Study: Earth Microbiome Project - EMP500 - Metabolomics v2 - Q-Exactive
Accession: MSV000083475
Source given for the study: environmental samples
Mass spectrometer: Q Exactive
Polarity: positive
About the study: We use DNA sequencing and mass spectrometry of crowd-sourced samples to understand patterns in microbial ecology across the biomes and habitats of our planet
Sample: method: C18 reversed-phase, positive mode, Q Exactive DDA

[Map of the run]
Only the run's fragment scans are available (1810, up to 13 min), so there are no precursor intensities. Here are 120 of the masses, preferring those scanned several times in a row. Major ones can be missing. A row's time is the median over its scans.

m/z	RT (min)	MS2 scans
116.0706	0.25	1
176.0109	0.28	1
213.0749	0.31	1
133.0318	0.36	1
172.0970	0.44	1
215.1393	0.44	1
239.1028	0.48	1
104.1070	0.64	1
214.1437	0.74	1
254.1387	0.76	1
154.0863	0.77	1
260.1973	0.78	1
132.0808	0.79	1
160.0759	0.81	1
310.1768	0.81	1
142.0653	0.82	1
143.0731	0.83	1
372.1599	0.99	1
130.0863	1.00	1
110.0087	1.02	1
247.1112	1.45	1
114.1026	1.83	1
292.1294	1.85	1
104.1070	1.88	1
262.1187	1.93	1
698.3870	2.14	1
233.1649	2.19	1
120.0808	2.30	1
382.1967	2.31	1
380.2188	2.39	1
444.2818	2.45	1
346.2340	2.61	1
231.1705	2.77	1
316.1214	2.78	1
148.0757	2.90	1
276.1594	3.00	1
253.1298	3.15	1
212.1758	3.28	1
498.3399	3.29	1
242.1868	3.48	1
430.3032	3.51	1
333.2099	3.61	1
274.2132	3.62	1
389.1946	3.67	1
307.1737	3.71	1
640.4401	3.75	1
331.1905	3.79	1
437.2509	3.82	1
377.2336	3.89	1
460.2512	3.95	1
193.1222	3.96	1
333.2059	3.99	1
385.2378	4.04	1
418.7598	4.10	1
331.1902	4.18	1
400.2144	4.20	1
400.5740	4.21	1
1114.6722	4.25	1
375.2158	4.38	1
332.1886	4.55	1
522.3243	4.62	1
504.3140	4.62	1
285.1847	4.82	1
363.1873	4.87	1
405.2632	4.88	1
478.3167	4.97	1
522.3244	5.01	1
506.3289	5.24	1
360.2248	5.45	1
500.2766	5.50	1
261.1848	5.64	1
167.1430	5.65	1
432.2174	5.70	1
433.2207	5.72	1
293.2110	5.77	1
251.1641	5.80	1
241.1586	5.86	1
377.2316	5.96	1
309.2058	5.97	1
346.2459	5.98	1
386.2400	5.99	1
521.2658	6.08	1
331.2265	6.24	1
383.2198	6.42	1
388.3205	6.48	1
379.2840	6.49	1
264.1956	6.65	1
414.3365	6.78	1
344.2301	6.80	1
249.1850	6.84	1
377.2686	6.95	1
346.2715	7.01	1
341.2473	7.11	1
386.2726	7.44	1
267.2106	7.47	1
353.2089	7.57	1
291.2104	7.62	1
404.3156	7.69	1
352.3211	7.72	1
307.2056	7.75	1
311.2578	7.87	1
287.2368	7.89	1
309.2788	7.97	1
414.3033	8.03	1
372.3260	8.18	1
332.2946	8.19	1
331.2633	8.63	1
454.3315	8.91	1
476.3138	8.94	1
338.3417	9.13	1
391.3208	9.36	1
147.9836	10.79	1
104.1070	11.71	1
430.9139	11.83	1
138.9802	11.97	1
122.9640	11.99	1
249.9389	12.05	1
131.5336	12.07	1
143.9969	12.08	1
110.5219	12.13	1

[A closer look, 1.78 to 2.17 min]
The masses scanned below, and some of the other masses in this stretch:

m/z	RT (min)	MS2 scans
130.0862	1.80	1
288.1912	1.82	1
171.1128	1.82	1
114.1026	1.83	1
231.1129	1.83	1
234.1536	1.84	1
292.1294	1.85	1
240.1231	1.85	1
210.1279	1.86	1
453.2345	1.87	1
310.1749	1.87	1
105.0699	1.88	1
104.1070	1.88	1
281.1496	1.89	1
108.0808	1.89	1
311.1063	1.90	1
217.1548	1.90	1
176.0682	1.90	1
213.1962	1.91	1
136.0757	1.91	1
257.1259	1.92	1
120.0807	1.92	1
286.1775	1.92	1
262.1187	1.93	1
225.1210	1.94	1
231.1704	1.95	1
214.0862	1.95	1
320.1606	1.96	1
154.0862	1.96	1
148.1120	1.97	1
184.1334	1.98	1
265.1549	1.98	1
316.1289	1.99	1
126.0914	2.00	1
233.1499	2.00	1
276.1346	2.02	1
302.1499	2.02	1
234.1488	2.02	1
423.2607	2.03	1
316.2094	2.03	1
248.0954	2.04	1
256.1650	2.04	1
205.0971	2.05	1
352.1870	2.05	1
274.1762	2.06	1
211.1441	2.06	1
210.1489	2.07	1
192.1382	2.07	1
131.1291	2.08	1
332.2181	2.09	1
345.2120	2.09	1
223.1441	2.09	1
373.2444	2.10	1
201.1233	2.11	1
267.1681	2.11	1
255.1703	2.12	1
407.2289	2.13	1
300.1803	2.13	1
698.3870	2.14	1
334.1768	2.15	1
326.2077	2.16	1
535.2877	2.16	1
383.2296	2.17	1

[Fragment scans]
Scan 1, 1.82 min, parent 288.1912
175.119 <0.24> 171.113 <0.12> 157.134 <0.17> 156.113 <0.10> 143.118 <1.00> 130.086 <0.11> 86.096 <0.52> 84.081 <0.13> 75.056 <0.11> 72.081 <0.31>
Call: Ion C13H26N3O4+, likely [M+H]+ of C13H25N3O4; structure open.
Peaks:
171.113 C8H15N2O2+
157.134 C8H17N2O+
156.113 C7H14N3O+
143.118 C7H15N2O+
130.086 C6H12NO2+
86.096 C5H12N+
84.081 C5H10N+
75.056 C2H7N2O+
72.081 C4H10N+

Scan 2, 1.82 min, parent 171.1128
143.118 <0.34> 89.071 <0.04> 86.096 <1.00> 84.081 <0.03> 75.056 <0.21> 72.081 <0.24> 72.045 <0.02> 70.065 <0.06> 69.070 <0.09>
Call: Composition C8H15N2O2+; not identified further. Class: Carboxylic acids and derivatives.
Peaks:
143.118 C7H15N2O+ (loss of CO)
89.071 C3H9N2O+ (loss of C5H6O)
86.096 C5H12N+ (loss of C3H3NO2)
75.056 C2H7N2O+ (loss of C6H8O)
72.081 C4H10N+ (loss of C4H5NO2)
70.065 C4H8N+
69.070 C5H9+

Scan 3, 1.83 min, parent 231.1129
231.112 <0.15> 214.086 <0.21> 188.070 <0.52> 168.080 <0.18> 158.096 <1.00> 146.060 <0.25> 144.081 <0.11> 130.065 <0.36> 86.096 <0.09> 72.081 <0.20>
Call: [M+H]+, C13H14N2O2, CC1NC(C(=O)O)Cc2c1[nH]c1ccccc21, Tetrahydroharman-3-carboxylic acid [level 2]. Compound class: Harmala alkaloids.
Peaks:
231.112 precursor
214.086 C13H12NO2+ (loss of NH3)
188.070 C11H10NO2+ (loss of C2H5N)
168.080 C12H10N+ (loss of CH5NO2)
158.096 C11H12N+ (loss of C2H3NO2)
146.060 C9H8NO+ (loss of C4H7NO)
144.081 C10H10N+ (loss of C3H5NO2)
130.065 C9H8N+ indolylmethyl (quinolinium)

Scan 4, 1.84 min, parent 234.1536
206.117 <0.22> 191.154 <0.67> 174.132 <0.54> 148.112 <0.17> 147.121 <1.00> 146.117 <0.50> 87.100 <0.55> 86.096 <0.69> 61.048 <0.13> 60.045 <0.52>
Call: Composition C10H21N2O4+; not identified further. The selected precursor is its M+1 isotope peak.

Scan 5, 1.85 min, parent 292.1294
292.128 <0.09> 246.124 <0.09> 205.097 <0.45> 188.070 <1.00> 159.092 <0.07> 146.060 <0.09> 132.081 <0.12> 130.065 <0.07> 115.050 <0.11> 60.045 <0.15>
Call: [M+H]+ of C14H17N3O4; probably NC(CO)C(=O)NC(Cc1c[nH]c2ccccc12)C(=O)O or a near isomer. Class: Carboxylic acids and derivatives.
Peaks:
292.128 precursor
246.124 C13H16N3O2+ (loss of CH2O2)
205.097 C11H13N2O2+ (loss of C3H5NO2)
188.070 C11H10NO2+
159.092 C10H11N2+
146.060 C9H8NO+
132.081 C9H10N+
130.065 C9H8N+
115.050 C4H7N2O2+
60.045 C2H6NO+

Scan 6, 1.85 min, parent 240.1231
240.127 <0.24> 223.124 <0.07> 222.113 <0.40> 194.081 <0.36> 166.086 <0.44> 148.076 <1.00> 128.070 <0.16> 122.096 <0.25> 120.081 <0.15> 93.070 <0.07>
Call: Ion C12H18NO4+, likely [M+H]+ of C12H17NO4; structure open.
Peaks:
222.113 C12H16NO3+ (loss of H2O)
194.081 C10H12NO3+ (loss of C2H6O)
166.086 C9H12NO2+ (loss of C3H6O2)
148.076 C9H10NO+ (loss of C3H8O3)
128.070 C6H10NO2+
122.096 C8H12N+
120.081 C8H10N+
93.070 C7H9+

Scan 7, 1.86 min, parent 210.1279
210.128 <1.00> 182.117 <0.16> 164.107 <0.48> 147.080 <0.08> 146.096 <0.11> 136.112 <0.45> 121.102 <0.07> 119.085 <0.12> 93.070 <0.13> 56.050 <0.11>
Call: No confident formula. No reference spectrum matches.

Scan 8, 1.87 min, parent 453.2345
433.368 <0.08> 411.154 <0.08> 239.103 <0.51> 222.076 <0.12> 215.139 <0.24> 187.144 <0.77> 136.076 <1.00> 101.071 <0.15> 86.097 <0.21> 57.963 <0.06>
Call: Ion C21H33N4O7+, likely [M+H]+ of C21H32N4O7; structure open. Class: Polypeptides.
Peaks:
239.103 C11H15N2O4+
222.076 C11H12NO4+
215.139 C10H19N2O3+
187.144 C9H19N2O2+
136.076 C8H10NO+
101.071 C4H9N2O+
86.097 C5H12N+

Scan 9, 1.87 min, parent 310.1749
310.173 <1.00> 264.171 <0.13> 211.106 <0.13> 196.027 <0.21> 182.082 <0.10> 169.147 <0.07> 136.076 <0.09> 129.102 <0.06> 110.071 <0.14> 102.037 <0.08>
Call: Best ion formula, uncertain: C13H25N3NaO4+. A better scan would help confirm this.

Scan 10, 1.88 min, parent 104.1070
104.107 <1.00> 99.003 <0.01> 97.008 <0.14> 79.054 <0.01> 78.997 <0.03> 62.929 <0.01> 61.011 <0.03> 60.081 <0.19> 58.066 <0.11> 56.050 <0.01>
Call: Composition C5H14NO+; not identified further. Class: Organonitrogen compounds. May be an in-source fragment.
Peaks:
104.107 precursor
60.081 C3H10N+ (loss of C2H4O)
58.066 C3H8N+ (loss of C2H6O)
56.050 C3H6N+

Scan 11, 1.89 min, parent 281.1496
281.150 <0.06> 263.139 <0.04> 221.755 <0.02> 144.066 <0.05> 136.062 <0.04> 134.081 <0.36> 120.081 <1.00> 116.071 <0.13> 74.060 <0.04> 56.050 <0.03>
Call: Ion C14H21N2O4+, likely [M+H]+ of C14H20N2O4; structure open. Class: Carboxylic acids and derivatives.
Peaks:
281.150 precursor
144.066 C6H10NO3+
134.081 C5H12NO3+
120.081 C8H10N+
116.071 C5H10NO2+
74.060 C3H8NO+
Possible structures for C14H20N2O4 [M+H]+ (probability):
COC(=O)C(NC(=O)C(N)Cc1ccccc1)C(C)O (in silico) (21%)
none of these (79%)

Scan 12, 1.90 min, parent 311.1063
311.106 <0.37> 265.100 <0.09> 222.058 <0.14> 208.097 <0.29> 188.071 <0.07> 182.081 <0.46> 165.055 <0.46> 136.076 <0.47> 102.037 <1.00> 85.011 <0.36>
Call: Ion C14H19N2O4S+, likely [M+H]+ of C14H18N2O4S; structure open. Class: Carboxylic acids and derivatives.
Peaks:
311.106 precursor
265.100 C13H17N2O2S+ (loss of CH2O2)
222.058 C11H12NO2S+ (loss of C3H7NO2)
208.097 C11H14NO3+
188.071 C11H10NO2+
182.081 C9H12NO3+
165.055 C9H9O3+
136.076 C8H10NO+
102.037 C4H8NS+
85.011 C4H5S+

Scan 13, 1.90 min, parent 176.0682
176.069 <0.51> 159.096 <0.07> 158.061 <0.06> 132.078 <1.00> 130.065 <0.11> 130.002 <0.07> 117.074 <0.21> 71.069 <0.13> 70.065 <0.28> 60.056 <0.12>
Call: Best ion formula, uncertain: C8H11NNaO2+.
Peaks:
176.069 precursor
132.078 C7H11NNa+ (loss of CO2)
70.065 C4H8N+

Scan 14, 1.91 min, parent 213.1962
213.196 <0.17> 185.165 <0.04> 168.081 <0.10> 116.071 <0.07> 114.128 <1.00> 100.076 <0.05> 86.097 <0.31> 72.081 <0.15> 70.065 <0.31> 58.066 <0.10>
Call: Composition C12H25N2O+; not identified further.
Peaks:
213.196 precursor
114.128 C7H16N+ (loss of C5H9NO)
100.076 C5H10NO+
86.097 C5H12N+
72.081 C4H10N+
70.065 C4H8N+
58.066 C3H8N+

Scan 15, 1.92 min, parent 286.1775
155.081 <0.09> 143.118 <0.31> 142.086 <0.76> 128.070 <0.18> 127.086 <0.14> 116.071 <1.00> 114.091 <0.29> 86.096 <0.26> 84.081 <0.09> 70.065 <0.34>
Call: Ion C13H24N3O4+, likely [M+H]+ of C13H23N3O4; structure open. Class: Carboxylic acids and derivatives.
Peaks:
155.081 C7H11N2O2+
143.118 C7H15N2O+
142.086 C7H12NO2+
128.070 C6H10NO2+
127.086 C6H11N2O+
116.071 C5H10NO2+
114.091 C6H12NO+
86.096 C5H12N+
84.081 C5H10N+
70.065 C4H8N+
Possible structures for C13H23N3O4 [M+H]+ (probability):
Gly-Ile-Pro, CCC(C)C(NC(=O)CN)C(=O)N1CCCC1C(=O)O (46%)
Gly-Leu-Pro, CC(C)CC(NC(=O)CN)C(=O)N1CCCC1C(=O)O (4%)
none of these (50%)

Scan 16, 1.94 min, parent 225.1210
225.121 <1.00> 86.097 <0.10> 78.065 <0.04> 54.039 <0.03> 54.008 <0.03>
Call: [M+Na]+ of C9H18N2O3; a weak lead is methyl (2S)-2-[(2-aminoacetyl)amino]-4-methylpentanoate, COC(=O)C(CC(C)C)NC(=O)CN or something close to it. Class: Carboxylic acids and derivatives. This ion alone may not settle the call.
Peaks:
225.121 precursor
86.097 C5H12N+

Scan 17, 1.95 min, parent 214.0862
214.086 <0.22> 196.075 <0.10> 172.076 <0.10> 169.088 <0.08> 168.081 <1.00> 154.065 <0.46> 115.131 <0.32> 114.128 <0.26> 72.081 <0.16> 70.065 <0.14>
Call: Composition C13H12NO2+; not identified further.
Peaks:
214.086 precursor
196.075 C13H10NO+ (loss of H2O)
172.076 C11H10NO+ (loss of C2H2O)
168.081 C12H10N+ (loss of CH2O2)
154.065 C11H8N+ (loss of C2H4O2)

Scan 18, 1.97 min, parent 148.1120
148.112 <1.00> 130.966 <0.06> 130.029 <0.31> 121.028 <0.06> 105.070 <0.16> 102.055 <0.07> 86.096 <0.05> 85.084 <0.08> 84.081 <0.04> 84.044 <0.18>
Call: Best ion formula, uncertain: C10H14N+. May be an in-source fragment.

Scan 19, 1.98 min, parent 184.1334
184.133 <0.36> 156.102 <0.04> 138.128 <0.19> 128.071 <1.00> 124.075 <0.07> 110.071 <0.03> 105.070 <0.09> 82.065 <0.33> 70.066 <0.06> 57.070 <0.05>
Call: Ion C10H18NO2+, likely [M+H]+ of C10H17NO2; structure open. Class: Carboxylic acids and derivatives.
Peaks:
184.133 precursor
138.128 C9H16N+ (loss of CH2O2)
128.071 C6H10NO2+ (loss of C4H8)
124.075 C7H10NO+ (loss of C3H8O)
105.070 C8H9+
82.065 C5H8N+
70.066 C4H8N+
57.070 C4H9+
Possible structures for C10H17NO2 [M+H]+ (probability):
2-(but-3-ynylamino)-4-methylpentanoic acid, C#CCCNC(CC(C)C)C(=O)O (14%)
none of these (86%)

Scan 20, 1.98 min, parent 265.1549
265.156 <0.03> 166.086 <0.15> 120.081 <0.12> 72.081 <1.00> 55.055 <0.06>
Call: C14H20N2O3, seen as [M+H]+. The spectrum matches Valylphenylalanine, c1ccc(CC(NC(=O)C(N)C(C)C)C(=O)O)cc1 (MSI level 2). Belongs to Carboxylic acids and derivatives.
Peaks:
265.156 precursor
166.086 C9H12NO2+ (loss of C5H9NO)
120.081 C8H10N+ phenylalanine immonium
72.081 C4H10N+ valine immonium
55.055 C4H7+

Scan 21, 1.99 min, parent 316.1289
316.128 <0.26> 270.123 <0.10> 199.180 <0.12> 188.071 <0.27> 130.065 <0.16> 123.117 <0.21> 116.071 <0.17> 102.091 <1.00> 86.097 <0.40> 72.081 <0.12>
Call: Best ion formula, uncertain: C16H18N3O4+.
Peaks:
316.128 precursor
270.123 C15H16N3O2+ (loss of CH2O2)
188.071 C11H10NO2+
130.065 C9H8N+
116.071 C5H10NO2+
102.091 C5H12NO+
86.097 C5H12N+
72.081 C4H10N+
Possible structures for C16H17N3O4 [M+H]+ (probability):
PyroGlu-Trp, O=C1CCC(C(=O)NC(Cc2c[nH]c3ccccc23)C(=O)O)N1 (41%)
none of these (59%)

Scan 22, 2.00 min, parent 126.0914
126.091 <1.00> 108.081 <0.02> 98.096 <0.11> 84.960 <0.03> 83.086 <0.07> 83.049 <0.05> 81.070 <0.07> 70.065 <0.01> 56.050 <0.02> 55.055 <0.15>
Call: Composition C7H12NO+; not identified further.
Peaks:
126.091 precursor
108.081 C7H10N+ (loss of H2O)
98.096 C6H12N+ (loss of CO)
83.086 C6H11+ (loss of HNCO)
83.049 C5H7O+ (loss of C2H5N)
81.070 C6H9+ (loss of CH3NO)
70.065 C4H8N+ (loss of C3H4O)
56.050 C3H6N+ (loss of C4H6O)
55.055 C4H7+ (loss of C3H5NO)

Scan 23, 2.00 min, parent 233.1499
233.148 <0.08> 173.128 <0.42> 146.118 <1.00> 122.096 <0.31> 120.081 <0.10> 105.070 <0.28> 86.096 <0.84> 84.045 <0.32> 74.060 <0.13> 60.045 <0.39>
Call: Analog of Ser-Ile (CCC(C)C(NC(=O)C(N)CO)C(=O)O); mass difference +14.0157, +CH2. So [M+H]+ of C10H20N2O4. Likely change: one more CH2 (methylated form or homolog). The link is tentative.
Peaks:
233.148 precursor
173.128 C8H17N2O2+ (loss of C2H4O2)
146.118 C7H16NO2+ (loss of C3H5NO2)
105.070 C8H9+
86.096 C5H12N+
84.045 C4H6NO+
74.060 C3H8NO+
60.045 C2H6NO+

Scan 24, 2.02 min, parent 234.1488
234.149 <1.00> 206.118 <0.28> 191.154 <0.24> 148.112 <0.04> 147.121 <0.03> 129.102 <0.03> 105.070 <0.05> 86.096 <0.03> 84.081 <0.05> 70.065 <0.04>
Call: Composition C14H20NO2+; not identified further.
Peaks:
234.149 precursor
206.118 C12H16NO2+ (loss of C2H4)
148.112 C10H14N+ (loss of C4H6O2)
105.070 C8H9+
86.096 C5H12N+
84.081 C5H10N+
70.065 C4H8N+

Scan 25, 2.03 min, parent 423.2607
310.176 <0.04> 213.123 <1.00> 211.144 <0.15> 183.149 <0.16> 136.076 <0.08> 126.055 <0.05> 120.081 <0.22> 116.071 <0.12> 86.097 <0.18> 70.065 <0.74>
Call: Ion C21H35N4O5+, likely [M+H]+ of C21H34N4O5; structure open. Class: Polypeptides.
Peaks:
310.176 C15H24N3O4+
213.123 C10H17N2O3+
211.144 C11H19N2O2+
183.149 C10H19N2O+
136.076 C8H10NO+
126.055 C6H8NO2+
120.081 C8H10N+
116.071 C5H10NO2+
86.097 C5H12N+
70.065 C4H8N+
Possible structures for C21H34N4O5 [M+H]+ (probability):
CC(C)CC(NC(=O)C1CCCN1)C(=O)N1CCCC1C(=O)N1CCCC1C(=O)O (in silico) (7%)
CCC(C)C(NC(=O)C1CCCN1)C(=O)N1CCCC1C(=O)N1CCCC1C(=O)O (in silico) (6%)
none of these (87%)

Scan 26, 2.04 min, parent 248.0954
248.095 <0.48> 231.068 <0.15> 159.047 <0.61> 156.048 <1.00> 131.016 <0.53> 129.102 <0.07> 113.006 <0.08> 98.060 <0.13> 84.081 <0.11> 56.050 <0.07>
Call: Best ion formula, uncertain: C10H18NO4S+.
Peaks:
248.095 precursor
231.068 C10H15O4S+ (loss of NH3)
159.047 C7H11O2S+ (loss of C3H7NO2)
156.048 C7H10NOS+ (loss of C3H8O3)
131.016 C5H7O2S+
113.006 C5H5OS+
98.060 C5H8NO+
84.081 C5H10N+
56.050 C3H6N+

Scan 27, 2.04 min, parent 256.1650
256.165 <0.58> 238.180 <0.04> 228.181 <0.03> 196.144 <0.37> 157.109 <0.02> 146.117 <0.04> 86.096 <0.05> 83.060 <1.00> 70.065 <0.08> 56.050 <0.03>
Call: Best ion formula, uncertain: C12H22N3O3+. Class: Carboxylic acids and derivatives.
Peaks:
256.165 precursor
196.144 C10H18N3O+ (loss of C2H4O2)
86.096 C5H12N+
83.060 C4H7N2+
70.065 C4H8N+
Possible structures for C12H21N3O3 [M+H]+ (probability):
COC(=O)C(CC(C)C)NC(=O)C1CCC(N)=N1 (in silico) (10%)
CCC(C)C(NC(=O)C1CCC(N)=N1)C(=O)OC (in silico) (4%)
none of these (86%)

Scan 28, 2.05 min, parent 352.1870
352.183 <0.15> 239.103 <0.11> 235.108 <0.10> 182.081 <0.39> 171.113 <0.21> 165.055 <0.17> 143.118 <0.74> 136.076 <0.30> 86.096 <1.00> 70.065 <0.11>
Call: Ion C17H26N3O5+, likely [M+H]+ of C17H25N3O5; structure open.
Peaks:
352.183 precursor
239.103 C11H15N2O4+
235.108 C12H15N2O3+
182.081 C9H12NO3+
171.113 C8H15N2O2+
165.055 C9H9O3+
143.118 C7H15N2O+
136.076 C8H10NO+
86.096 C5H12N+
70.065 C4H8N+
Possible structures for C17H25N3O5 [M+H]+ (probability):
Gly-Leu-Tyr, CC(C)CC(NC(=O)CN)C(=O)NC(Cc1ccc(O)cc1)C(=O)O (20%)
Gly-Ile-Tyr, CCC(C)C(NC(=O)CN)C(=O)NC(Cc1ccc(O)cc1)C(=O)O (12%)
none of these (68%)

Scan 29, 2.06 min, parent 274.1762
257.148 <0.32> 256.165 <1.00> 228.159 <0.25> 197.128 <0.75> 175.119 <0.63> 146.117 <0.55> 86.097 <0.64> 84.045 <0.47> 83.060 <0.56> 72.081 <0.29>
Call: Ion C12H24N3O4+, likely [M+H]+ of C12H23N3O4; structure open. Class: Carboxylic acids and derivatives.
Peaks:
256.165 C12H22N3O3+ (loss of H2O)
197.128 C10H17N2O2+ (loss of C2H7NO2)
146.117 C7H16NO2+
86.097 C5H12N+
84.045 C4H6NO+
83.060 C4H7N2+
72.081 C4H10N+
Possible structures for C12H23N3O4 [M+H]+ (probability):
COC(=O)C(CC(C)C)NC(=O)C(N)CCC(N)=O (in silico) (18%)
none of these (82%)

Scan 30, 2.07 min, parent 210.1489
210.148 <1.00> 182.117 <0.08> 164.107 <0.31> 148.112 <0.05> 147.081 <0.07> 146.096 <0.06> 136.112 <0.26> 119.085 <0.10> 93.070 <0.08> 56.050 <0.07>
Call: Composition C12H20NO2+; not identified further.
Peaks:
210.148 precursor
182.117 C10H16NO2+ (loss of C2H4)
164.107 C10H14NO+ (loss of C2H6O)
148.112 C10H14N+ (loss of C2H6O2)
147.081 C10H11O+
146.096 C10H12N+
136.112 C9H14N+ (loss of C3H6O2)
119.085 C9H11+ (loss of C3H9NO2)
93.070 C7H9+
56.050 C3H6N+

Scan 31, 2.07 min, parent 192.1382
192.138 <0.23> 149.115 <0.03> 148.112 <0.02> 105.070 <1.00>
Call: Composition C12H18NO+; not identified further.
Peaks:
192.138 precursor
105.070 C8H9+ (loss of C4H9NO)

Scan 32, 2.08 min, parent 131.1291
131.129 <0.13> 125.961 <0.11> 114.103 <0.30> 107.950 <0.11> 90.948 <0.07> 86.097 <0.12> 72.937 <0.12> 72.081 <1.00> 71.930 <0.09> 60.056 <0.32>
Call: Best ion formula, uncertain: C5H15N4+. The call may need more than this one scan.
Peaks:
131.129 precursor
114.103 C5H12N3+ (loss of NH3)
72.081 C4H10N+ (loss of CH5N3)
Possible structures for C5H14N4 [M+H]+ (probability):
Agmatine, N=C(N)NCCCCN (48%)
none of these (52%)

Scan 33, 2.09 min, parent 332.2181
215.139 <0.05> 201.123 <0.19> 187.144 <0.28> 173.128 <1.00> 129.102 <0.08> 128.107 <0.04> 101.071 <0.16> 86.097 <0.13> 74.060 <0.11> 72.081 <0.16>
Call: Ion C15H30N3O5+, likely [M+H]+ of C15H29N3O5; structure open.
Peaks:
215.139 C10H19N2O3+
201.123 C9H17N2O3+
187.144 C9H19N2O2+
173.128 C8H17N2O2+
129.102 C6H13N2O+
128.107 C7H14NO+
101.071 C4H9N2O+
86.097 C5H12N+
74.060 C3H8NO+
72.081 C4H10N+
Possible structures for C15H29N3O5 [M+H]+ (probability):
Thr-Val-Leu, CC(C)CC(NC(=O)C(NC(=O)C(N)C(C)O)C(C)C)C(=O)O (20%)
Thr-Val-Ile, CCC(C)C(NC(=O)C(NC(=O)C(N)C(C)O)C(C)C)C(=O)O (14%)
none of these (66%)

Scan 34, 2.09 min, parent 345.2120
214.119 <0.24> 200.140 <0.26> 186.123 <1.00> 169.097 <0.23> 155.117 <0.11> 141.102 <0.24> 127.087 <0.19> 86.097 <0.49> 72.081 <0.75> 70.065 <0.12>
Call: Ion C15H29N4O5+, likely [M+H]+ of C15H28N4O5; structure open.
Peaks:
214.119 C9H16N3O3+
200.140 C9H18N3O2+
186.123 C8H16N3O2+
169.097 C8H13N2O2+
155.117 C8H15N2O+
141.102 C7H13N2O+
127.087 C6H11N2O+
86.097 C5H12N+
72.081 C4H10N+
70.065 C4H8N+
Possible structures for C15H28N4O5 [M+H]+ (probability):
Asn-Val-Ile, CCC(C)C(NC(=O)C(NC(=O)C(N)CC(N)=O)C(C)C)C(=O)O (11%)
Asn-Val-Leu, CC(C)CC(NC(=O)C(NC(=O)C(N)CC(N)=O)C(C)C)C(=O)O (5%)
none of these (84%)

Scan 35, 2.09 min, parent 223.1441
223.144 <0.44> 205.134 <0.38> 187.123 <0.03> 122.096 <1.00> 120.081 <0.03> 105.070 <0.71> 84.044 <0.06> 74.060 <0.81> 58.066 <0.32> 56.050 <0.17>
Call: Composition C12H19N2O2+; not identified further. Class: Carboxylic acids and derivatives.
Peaks:
223.144 precursor
205.134 C12H17N2O+ (loss of H2O)
122.096 C8H12N+
105.070 C8H9+
84.044 C4H6NO+
74.060 C3H8NO+
58.066 C3H8N+
56.050 C3H6N+

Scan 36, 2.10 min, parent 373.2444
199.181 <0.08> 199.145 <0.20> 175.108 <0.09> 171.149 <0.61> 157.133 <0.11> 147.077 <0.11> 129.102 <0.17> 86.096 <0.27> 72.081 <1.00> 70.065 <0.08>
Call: Ion C17H33N4O5+, likely [M+H]+ of C17H32N4O5; structure open. Class: Polypeptides.
Peaks:
199.181 C11H23N2O+
199.145 C10H19N2O2+
175.108 C7H15N2O3+
171.149 C9H19N2O+
157.133 C8H17N2O+
147.077 C5H11N2O3+
129.102 C6H13N2O+
86.096 C5H12N+
72.081 C4H10N+
70.065 C4H8N+

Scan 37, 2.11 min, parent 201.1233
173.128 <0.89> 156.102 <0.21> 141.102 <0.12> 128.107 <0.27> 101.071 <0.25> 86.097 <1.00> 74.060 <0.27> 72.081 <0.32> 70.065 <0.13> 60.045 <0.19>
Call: Composition C9H17N2O3+; not identified further. Class: Carboxylic acids and derivatives.
Peaks:
173.128 C8H17N2O2+ (loss of CO)
156.102 C8H14NO2+ (loss of CH3NO)
141.102 C7H13N2O+ (loss of C2H4O2)
128.107 C7H14NO+ (loss of C2H3NO2)
101.071 C4H9N2O+
86.097 C5H12N+
74.060 C3H8NO+
72.081 C4H10N+
70.065 C4H8N+
60.045 C2H6NO+

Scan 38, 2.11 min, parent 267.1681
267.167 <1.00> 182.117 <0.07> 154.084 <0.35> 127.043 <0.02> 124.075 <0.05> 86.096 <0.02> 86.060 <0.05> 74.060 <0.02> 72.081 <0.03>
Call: Best ion formula, uncertain: C12H24N2NaO3+. This ion alone may not settle the call.
Peaks:
267.167 precursor
182.117 C10H16NO2+
154.084 C6H13NNaO2+
124.075 C7H10NO+
86.096 C5H12N+
86.060 C4H8NO+
74.060 C3H8NO+
72.081 C4H10N+

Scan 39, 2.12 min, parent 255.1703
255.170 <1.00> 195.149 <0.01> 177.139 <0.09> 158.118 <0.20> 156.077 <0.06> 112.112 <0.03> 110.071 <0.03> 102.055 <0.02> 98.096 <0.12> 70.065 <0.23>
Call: Ion C13H23N2O3+, likely [M+H]+ of C13H22N2O3; structure open. Class: Carboxylic acids and derivatives.
Peaks:
255.170 precursor
195.149 C11H19N2O+ (loss of C2H4O2)
177.139 C11H17N2+ (loss of C2H6O3)
158.118 C8H16NO2+ (loss of C5H7NO)
112.112 C7H14N+
102.055 C4H8NO2+
98.096 C6H12N+
70.065 C4H8N+

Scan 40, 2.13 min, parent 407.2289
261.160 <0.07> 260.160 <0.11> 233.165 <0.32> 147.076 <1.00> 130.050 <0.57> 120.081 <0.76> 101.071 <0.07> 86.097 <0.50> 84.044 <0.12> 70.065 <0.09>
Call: [M+H]+ of C20H30N4O5; a weak lead is Phe-Leu-Gln, CC(C)CC(NC(=O)C(N)Cc1ccccc1)C(=O)NC(CCC(N)=O)C(=O)O or something close to it. Class: Polypeptides.
Peaks:
261.160 C15H21N2O2+
260.160 C11H22N3O4+
233.165 C14H21N2O+
147.076 C5H11N2O3+
130.050 C5H8NO3+
120.081 C8H10N+
101.071 C4H9N2O+
86.097 C5H12N+
84.044 C4H6NO+
70.065 C4H8N+
Possible structures for C20H30N4O5 [M+H]+ (probability):
Phe-Leu-Gln, CC(C)CC(NC(=O)C(N)Cc1ccccc1)C(=O)NC(CCC(N)=O)C(=O)O (41%)
Phe-Ile-Gln, CCC(C)C(NC(=O)C(N)Cc1ccccc1)C(=O)NC(CCC(N)=O)C(=O)O (8%)
none of these (51%)

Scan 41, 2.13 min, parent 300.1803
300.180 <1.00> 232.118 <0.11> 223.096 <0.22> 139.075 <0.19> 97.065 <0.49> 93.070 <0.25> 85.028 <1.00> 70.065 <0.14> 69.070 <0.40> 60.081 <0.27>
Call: [M+H]+ of CAR 8:2;O, C15H25NO5 (rule-based lipid annotation).
Peaks:
300.180 precursor
232.118 C10H18NO5+ (loss of C5H8)
223.096 C12H15O4+
139.075 C8H11O2+
97.065 C6H9O+
93.070 C7H9+
85.028 C4H5O2+
70.065 C4H8N+
69.070 C5H9+
60.081 C3H10N+

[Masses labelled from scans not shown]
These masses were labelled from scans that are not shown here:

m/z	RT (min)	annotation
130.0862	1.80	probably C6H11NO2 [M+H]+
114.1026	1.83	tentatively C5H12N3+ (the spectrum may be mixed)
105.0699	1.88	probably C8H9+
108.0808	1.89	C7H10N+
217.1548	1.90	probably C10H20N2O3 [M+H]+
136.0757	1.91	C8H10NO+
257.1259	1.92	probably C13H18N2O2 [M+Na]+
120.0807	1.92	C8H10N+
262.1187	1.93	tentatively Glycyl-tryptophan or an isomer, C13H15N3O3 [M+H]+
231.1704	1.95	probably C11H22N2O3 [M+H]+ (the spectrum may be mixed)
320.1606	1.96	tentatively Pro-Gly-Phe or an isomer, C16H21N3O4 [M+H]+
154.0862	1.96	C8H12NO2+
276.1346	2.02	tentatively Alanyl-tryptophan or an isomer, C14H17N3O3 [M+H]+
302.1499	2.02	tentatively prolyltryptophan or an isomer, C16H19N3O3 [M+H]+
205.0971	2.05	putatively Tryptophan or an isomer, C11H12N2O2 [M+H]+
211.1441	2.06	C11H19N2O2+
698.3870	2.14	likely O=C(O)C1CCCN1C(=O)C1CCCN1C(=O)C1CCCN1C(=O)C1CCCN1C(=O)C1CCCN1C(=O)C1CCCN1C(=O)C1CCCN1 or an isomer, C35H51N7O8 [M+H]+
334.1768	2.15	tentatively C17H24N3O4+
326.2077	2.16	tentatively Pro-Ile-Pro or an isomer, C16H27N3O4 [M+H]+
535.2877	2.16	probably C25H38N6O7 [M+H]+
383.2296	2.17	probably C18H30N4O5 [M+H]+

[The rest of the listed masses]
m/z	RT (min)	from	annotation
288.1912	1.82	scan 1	probably C13H25N3O4 [M+H]+
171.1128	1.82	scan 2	C8H15N2O2+
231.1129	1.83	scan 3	putatively Tetrahydroharman-3-carboxylic acid, C13H14N2O2 [M+H]+
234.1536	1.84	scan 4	perhaps an isotope peak of C10H21N2O4+
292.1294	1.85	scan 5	likely NC(CO)C(=O)NC(Cc1c[nH]c2ccccc12)C(=O)O or an isomer, C14H17N3O4 [M+H]+
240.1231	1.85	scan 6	probably C12H17NO4 [M+H]+
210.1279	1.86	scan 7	unknown
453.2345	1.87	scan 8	probably C21H32N4O7 [M+H]+
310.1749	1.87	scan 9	tentatively C13H25N3NaO4+
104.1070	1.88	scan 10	C5H14NO+
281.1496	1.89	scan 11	probably C14H20N2O4 [M+H]+
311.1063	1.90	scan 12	probably C14H18N2O4S [M+H]+
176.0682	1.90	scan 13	tentatively C8H11NNaO2+
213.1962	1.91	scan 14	C12H25N2O+
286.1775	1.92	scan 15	probably C13H23N3O4 [M+H]+
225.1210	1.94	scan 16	tentatively methyl (2S)-2-[(2-aminoacetyl)amino]-4-methylpentanoate or an isomer, C9H18N2O3 [M+Na]+
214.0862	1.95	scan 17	C13H12NO2+
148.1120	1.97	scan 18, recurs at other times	tentatively C10H14N+ (perhaps background, or a peak's tail)
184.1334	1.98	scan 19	probably C10H17NO2 [M+H]+
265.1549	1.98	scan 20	putatively Valylphenylalanine, C14H20N2O3 [M+H]+
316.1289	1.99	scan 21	tentatively C16H18N3O4+
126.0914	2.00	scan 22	C7H12NO+
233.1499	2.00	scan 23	probably C10H20N2O4 [M+H]+
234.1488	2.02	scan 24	C14H20NO2+
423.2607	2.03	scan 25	probably C21H34N4O5 [M+H]+
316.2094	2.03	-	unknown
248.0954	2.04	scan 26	tentatively C10H18NO4S+
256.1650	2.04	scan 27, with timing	probably [M+H-H2O]+ of the molecule that gives 274.1762 (C12H23N3O4)
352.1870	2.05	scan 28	probably C17H25N3O5 [M+H]+
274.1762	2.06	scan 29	probably C12H23N3O4 [M+H]+
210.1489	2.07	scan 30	C12H20NO2+
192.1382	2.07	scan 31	C12H18NO+
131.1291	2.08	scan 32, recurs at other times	tentatively C5H15N4+ (perhaps background, or a peak's tail)
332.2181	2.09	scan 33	probably C15H29N3O5 [M+H]+
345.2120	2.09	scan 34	probably C15H28N4O5 [M+H]+
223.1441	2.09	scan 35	C12H19N2O2+
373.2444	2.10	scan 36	probably C17H32N4O5 [M+H]+
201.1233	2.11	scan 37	C9H17N2O3+
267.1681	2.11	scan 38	tentatively C12H24N2NaO3+
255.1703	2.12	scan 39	probably C13H22N2O3 [M+H]+
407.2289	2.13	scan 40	tentatively Phe-Leu-Gln or an isomer, C20H30N4O5 [M+H]+
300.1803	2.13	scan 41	CAR 8:2;O, C15H25NO5 [M+H]+

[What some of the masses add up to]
- At 2.06 min, 2 masses probably come from one molecule, C12H23N3O4: 274.1762 [M+H]+ and 256.1650 [M+H-H2O]+.